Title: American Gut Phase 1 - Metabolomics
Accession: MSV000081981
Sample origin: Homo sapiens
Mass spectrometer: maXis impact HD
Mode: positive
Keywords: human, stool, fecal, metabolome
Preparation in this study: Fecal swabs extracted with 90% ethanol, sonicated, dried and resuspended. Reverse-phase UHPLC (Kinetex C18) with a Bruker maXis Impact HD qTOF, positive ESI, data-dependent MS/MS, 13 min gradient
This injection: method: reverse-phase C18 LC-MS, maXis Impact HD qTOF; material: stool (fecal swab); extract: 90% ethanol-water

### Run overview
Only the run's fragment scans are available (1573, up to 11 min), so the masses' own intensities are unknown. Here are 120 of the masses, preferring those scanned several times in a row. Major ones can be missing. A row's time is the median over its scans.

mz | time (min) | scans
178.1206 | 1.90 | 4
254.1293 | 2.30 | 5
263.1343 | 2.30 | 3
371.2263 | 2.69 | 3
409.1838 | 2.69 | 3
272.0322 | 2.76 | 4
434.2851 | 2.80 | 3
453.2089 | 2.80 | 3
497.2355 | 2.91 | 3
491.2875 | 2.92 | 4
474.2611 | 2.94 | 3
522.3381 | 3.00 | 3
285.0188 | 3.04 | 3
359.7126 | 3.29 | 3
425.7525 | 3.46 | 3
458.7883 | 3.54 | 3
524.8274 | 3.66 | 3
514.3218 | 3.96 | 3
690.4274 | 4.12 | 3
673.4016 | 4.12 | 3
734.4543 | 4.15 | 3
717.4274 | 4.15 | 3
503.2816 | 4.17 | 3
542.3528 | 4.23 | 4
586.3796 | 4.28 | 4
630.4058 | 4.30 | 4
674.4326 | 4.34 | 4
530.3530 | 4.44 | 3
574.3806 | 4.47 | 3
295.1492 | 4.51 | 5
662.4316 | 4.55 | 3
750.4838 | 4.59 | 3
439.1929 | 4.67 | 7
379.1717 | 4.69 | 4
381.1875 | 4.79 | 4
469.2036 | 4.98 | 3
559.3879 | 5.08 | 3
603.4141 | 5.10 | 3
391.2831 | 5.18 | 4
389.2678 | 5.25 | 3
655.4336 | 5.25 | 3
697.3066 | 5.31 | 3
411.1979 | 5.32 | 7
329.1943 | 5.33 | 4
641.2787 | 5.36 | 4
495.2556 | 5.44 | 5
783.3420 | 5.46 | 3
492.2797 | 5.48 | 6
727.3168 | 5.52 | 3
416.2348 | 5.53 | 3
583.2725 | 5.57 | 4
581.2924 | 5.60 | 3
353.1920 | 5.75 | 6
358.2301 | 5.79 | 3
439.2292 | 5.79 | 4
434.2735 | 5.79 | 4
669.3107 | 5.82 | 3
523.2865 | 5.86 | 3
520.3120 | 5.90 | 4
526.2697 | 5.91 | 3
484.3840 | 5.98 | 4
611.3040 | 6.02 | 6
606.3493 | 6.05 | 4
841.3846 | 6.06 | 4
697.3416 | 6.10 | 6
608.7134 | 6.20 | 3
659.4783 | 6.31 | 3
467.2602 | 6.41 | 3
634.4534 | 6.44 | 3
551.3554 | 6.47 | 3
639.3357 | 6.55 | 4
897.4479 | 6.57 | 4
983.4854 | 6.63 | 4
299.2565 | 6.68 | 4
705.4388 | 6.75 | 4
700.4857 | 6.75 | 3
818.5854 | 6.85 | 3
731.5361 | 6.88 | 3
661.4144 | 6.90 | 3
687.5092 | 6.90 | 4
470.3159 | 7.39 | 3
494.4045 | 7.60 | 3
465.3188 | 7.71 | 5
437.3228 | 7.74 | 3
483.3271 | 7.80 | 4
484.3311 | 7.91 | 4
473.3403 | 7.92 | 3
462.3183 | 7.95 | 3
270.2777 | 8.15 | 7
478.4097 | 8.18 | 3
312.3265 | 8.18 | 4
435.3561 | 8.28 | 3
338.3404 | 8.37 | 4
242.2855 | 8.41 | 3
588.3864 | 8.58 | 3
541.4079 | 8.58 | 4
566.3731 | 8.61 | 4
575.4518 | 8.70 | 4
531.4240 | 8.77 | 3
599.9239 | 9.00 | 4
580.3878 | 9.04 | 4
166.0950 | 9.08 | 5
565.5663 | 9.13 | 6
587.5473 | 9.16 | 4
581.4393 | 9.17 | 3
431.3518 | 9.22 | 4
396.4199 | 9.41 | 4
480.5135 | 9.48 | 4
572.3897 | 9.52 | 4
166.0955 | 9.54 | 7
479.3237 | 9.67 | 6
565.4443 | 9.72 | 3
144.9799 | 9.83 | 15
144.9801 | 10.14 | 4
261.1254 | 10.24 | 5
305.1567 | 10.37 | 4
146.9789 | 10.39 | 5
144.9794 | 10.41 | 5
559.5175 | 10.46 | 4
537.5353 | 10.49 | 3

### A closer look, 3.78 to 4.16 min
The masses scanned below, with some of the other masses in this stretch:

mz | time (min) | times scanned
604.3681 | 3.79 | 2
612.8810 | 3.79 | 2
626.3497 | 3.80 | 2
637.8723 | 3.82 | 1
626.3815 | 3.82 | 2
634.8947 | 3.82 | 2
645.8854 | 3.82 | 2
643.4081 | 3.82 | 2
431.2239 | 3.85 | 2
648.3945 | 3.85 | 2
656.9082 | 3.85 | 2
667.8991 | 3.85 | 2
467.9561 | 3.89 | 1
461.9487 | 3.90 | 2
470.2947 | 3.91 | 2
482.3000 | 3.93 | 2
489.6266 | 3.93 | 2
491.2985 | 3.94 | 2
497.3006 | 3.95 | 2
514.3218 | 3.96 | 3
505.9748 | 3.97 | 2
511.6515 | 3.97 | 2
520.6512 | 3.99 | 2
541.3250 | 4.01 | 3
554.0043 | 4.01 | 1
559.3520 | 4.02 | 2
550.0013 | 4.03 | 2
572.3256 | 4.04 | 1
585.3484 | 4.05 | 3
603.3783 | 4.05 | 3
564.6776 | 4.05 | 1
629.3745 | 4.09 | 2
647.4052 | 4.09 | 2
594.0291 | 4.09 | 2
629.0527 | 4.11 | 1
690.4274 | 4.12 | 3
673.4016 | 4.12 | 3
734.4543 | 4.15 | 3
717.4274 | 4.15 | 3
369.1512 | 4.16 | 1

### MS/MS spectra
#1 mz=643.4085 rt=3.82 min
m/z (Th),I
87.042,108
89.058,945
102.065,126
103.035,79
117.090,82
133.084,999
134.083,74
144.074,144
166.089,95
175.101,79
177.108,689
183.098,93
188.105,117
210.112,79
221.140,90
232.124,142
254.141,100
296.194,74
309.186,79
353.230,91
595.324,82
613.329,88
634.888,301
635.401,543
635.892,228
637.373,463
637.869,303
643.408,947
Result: Ion formula probably C34H59O11+. A better scan would help confirm this. Much of the strong signal is not assigned to this ion.

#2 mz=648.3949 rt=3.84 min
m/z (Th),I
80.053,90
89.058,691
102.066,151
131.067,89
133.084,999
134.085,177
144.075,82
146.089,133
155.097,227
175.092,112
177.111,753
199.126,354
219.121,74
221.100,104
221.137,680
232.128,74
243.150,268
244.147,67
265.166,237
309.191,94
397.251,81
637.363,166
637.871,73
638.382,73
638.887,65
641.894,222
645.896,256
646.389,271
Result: Ion formula probably C32H58NO12+. A better scan would help confirm this. Much of the strong signal is not assigned to this ion.

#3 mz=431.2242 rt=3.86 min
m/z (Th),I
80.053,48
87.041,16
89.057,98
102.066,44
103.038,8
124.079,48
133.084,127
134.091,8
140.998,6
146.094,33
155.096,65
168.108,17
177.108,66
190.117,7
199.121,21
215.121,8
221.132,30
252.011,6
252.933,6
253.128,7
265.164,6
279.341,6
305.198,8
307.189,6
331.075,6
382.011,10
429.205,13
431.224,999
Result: Ion formula probably C19H36NaO9+. Another ion of the same compound would help confirm this.

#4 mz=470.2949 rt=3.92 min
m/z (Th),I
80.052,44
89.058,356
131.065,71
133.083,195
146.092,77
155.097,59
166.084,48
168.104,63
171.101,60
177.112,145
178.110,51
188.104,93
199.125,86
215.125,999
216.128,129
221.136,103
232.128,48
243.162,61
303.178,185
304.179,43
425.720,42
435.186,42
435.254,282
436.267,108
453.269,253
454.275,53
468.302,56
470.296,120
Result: Ion formula C21H44NO10+; adduct and structure open. A better scan would help confirm this. Much of the strong signal is not assigned to this ion.

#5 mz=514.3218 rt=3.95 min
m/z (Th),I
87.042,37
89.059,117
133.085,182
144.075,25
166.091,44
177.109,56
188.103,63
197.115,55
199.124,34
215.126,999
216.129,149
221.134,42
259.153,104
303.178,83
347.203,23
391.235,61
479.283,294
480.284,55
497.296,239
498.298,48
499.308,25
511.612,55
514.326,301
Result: Ion formula C23H48NO11+; adduct and structure open. A better scan would help confirm this.

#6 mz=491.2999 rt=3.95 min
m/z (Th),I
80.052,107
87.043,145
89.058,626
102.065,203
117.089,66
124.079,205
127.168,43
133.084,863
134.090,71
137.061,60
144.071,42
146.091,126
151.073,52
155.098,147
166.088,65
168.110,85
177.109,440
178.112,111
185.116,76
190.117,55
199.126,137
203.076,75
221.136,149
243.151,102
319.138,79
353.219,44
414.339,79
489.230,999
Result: By mass alone: 102.065 C3H8N3O+, 87.043 C4H7O2+.

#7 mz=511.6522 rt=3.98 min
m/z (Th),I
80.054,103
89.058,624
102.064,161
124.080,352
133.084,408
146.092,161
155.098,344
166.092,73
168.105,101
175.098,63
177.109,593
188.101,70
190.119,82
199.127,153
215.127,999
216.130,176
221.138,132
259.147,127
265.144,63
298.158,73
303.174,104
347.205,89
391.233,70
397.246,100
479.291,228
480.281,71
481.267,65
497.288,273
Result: By mass alone: 146.092 C5H12N3O2+.

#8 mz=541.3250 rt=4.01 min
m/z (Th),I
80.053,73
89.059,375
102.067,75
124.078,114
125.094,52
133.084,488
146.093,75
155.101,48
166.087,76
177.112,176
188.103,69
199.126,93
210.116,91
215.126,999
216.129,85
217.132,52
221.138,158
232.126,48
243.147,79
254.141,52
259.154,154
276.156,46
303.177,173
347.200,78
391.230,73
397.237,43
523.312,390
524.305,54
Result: Ion formula probably C25H49O12+. A better scan would help confirm this. (p = 0.59).
Annotated peaks: m/z 89.059 C4H9O2+; m/z 215.126 C11H19O4+; m/z 221.138 C10H21O5+; m/z 259.154 C13H23O5+; m/z 391.230 C19H35O8+; m/z 523.312 C25H47O11+ loss of H2O
Chance of each structure for C25H48O12 [M+H]+: O=C(O)CCCCCCCC(=O)OCCOCCOCCOCCOCCOCCOCCOCCO (in silico) 0.10; something else 0.90

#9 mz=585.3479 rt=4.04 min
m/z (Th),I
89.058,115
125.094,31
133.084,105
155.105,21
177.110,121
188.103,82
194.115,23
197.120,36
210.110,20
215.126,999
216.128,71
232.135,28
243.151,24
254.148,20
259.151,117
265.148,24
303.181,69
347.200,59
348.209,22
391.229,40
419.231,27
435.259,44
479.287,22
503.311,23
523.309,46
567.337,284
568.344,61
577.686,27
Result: C27H53O13+; most likely C27H52O13 as [M+H]+. No structure assigned. A better scan would help confirm this. (p = 0.73).
Annotated peaks: m/z 215.126 C11H19O4+; m/z 303.181 C15H27O6+; m/z 435.259 C21H39O9+; m/z 523.309 C25H47O11+ loss of C2H6O2; m/z 567.337 C27H51O12+ loss of H2O
Chance of each structure for C27H52O13 [M+H]+: O=C(O)CCCCCCCC(=O)OCCOCCOCCOCCOCCOCCOCCOCCOCCO (in silico) 0.07; C#CCOCCOCCOCCOCCOCCOCCOCCOCCOCCOCCOCCOCCO 0.05; something else 0.88

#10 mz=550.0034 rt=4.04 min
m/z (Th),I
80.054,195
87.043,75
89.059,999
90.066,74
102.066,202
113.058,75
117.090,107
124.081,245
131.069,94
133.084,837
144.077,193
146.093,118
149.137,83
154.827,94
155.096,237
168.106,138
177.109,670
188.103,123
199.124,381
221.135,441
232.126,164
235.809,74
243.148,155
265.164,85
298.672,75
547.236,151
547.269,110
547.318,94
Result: By mass alone: 102.066 C3H8N3O+, 89.059 C4H9O2+. Often a marker: 89.059 (polyethylene glycol unit); isomers are possible.

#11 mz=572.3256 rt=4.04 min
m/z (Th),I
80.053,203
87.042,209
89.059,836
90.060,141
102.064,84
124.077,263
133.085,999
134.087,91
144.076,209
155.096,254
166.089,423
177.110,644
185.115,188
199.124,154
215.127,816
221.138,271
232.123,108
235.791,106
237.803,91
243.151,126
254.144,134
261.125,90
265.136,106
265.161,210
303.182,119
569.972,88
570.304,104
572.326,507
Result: By mass alone: 144.076 C5H10N3O2+, 89.059 C4H9O2+. Often a marker: 89.059 (polyethylene glycol unit); isomers are possible.

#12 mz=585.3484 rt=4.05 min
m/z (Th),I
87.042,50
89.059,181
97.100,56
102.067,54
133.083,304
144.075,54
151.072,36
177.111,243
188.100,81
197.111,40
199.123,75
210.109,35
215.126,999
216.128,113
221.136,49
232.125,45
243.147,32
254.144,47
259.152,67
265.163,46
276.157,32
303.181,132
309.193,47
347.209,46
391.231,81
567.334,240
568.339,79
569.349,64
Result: Ion formula probably C27H53O13+. A better scan would help confirm this.

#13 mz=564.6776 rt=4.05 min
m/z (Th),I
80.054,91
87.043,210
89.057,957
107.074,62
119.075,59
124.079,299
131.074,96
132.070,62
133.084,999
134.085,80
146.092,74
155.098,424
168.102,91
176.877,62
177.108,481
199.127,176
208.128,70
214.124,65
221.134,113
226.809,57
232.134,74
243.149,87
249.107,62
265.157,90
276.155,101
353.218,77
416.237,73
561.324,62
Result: By mass alone: 146.092 C5H12N3O2+, 87.043 C4H7O2+.

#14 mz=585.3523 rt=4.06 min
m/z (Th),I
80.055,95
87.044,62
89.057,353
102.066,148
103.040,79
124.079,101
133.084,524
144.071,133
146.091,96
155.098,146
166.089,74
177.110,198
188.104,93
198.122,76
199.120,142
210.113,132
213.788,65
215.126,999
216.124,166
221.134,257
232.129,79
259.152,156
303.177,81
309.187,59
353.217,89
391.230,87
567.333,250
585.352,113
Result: Ion formula probably C33H49N2O7+. Another ion of the same compound would help confirm this.

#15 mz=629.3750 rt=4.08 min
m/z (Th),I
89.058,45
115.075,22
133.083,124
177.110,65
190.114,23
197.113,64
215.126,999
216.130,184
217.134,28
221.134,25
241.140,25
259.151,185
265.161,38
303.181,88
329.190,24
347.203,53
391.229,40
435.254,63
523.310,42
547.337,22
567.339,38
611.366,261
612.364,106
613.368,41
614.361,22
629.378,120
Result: Ion formula probably C29H57O14+. A better scan would help confirm this.

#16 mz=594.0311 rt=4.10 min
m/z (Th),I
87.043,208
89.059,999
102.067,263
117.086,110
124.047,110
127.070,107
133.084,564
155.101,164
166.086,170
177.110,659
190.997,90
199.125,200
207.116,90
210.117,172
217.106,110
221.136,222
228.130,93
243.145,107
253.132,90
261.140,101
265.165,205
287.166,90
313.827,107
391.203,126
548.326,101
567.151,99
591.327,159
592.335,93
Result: By mass alone: 89.059 C4H9O2+, 87.043 C4H7O2+. Often a marker: 89.059 (polyethylene glycol unit); isomers are possible.

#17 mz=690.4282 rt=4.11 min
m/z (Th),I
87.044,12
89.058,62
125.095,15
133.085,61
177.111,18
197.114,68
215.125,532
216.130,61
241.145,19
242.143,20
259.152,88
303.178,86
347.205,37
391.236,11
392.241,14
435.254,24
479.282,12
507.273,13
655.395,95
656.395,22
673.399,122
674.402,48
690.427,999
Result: Ion formula probably C31H64NO15+. Another ion of the same compound would help confirm this.

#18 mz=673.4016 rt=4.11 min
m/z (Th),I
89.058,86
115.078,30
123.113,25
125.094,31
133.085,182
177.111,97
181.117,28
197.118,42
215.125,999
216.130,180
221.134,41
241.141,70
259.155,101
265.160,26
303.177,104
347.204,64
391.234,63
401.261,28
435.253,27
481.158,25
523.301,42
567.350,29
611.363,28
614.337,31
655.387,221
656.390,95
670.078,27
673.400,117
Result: Ion formula probably C31H61O15+. A better scan would help confirm this. Much of the strong signal is not assigned to this ion.

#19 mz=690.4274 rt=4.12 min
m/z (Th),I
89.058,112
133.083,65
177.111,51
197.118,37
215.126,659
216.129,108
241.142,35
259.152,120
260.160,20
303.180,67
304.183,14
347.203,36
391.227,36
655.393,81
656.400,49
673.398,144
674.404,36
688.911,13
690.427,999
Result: Ion formula probably C31H64NO15+. Another ion of the same compound would help confirm this.

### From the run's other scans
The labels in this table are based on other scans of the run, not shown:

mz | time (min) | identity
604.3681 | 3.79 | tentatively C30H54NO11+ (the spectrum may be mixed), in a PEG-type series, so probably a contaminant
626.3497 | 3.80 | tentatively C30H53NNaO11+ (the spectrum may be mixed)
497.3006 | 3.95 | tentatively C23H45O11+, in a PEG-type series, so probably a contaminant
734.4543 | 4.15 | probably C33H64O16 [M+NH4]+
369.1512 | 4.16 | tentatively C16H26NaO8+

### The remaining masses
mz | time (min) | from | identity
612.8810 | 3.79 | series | likely an ethoxylated polymer, in a series with steps of C2H4O
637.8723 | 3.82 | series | likely an ethoxylated polymer, in a series with steps of C2H4O
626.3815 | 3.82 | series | likely an ethoxylated polymer, in a series with steps of C2H4O
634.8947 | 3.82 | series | likely an ethoxylated polymer, in a series with steps of C2H4O
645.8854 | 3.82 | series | likely an ethoxylated polymer, in a series with steps of C2H4O
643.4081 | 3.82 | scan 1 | tentatively C34H59O11+ (the spectrum may be mixed), in a PEG-type series, so probably a contaminant
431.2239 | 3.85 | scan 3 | tentatively C19H36NaO9+
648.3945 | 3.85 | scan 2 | tentatively C32H58NO12+ (the spectrum may be mixed), in a PEG-type series, so probably a contaminant
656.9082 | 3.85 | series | likely an ethoxylated polymer, in a series with steps of C2H4O
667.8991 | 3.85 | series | likely an ethoxylated polymer, in a series with steps of C2H4O
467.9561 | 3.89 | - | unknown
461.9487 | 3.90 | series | likely an ethoxylated polymer, in a series with steps of C2H4O
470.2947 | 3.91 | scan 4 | probably C21H44NO10+ (the spectrum may be mixed)
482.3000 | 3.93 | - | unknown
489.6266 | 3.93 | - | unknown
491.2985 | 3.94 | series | likely an ethoxylated polymer, in a series with steps of C2H4O
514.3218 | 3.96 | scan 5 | probably C23H48NO11+
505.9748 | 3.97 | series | likely an ethoxylated polymer, in a series with steps of C2H4O
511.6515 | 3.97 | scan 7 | unknown
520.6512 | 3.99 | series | likely an ethoxylated polymer, in a series with steps of C2H4O
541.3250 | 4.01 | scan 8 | tentatively C25H49O12+, in a PEG-type series, so probably a contaminant
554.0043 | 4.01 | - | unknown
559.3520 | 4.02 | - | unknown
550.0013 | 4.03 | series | likely an ethoxylated polymer, in a series with steps of C2H4O
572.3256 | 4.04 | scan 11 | unknown
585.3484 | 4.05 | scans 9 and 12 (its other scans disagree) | probably C27H52O13 [M+H]+, in a PEG-type series, so probably a contaminant
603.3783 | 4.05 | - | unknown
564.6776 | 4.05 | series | likely an ethoxylated polymer, in a series with steps of C2H4O
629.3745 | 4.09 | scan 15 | tentatively C29H57O14+, in a PEG-type series, so probably a contaminant
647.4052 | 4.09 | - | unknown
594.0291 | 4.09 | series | likely an ethoxylated polymer, in a series with steps of C2H4O
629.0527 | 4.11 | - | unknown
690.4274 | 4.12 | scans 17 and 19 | tentatively C31H64NO15+
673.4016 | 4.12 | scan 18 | tentatively C31H61O15+ (the spectrum may be mixed), in a PEG-type series, so probably a contaminant
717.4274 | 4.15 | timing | probably [M+H]+ of the molecule that gives 734.4543 (C33H64O16)

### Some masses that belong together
- At 4.15 min, 2 masses probably come from one molecule, C33H64O16: 734.4543 [M+NH4]+ and 717.4274 [M+H]+.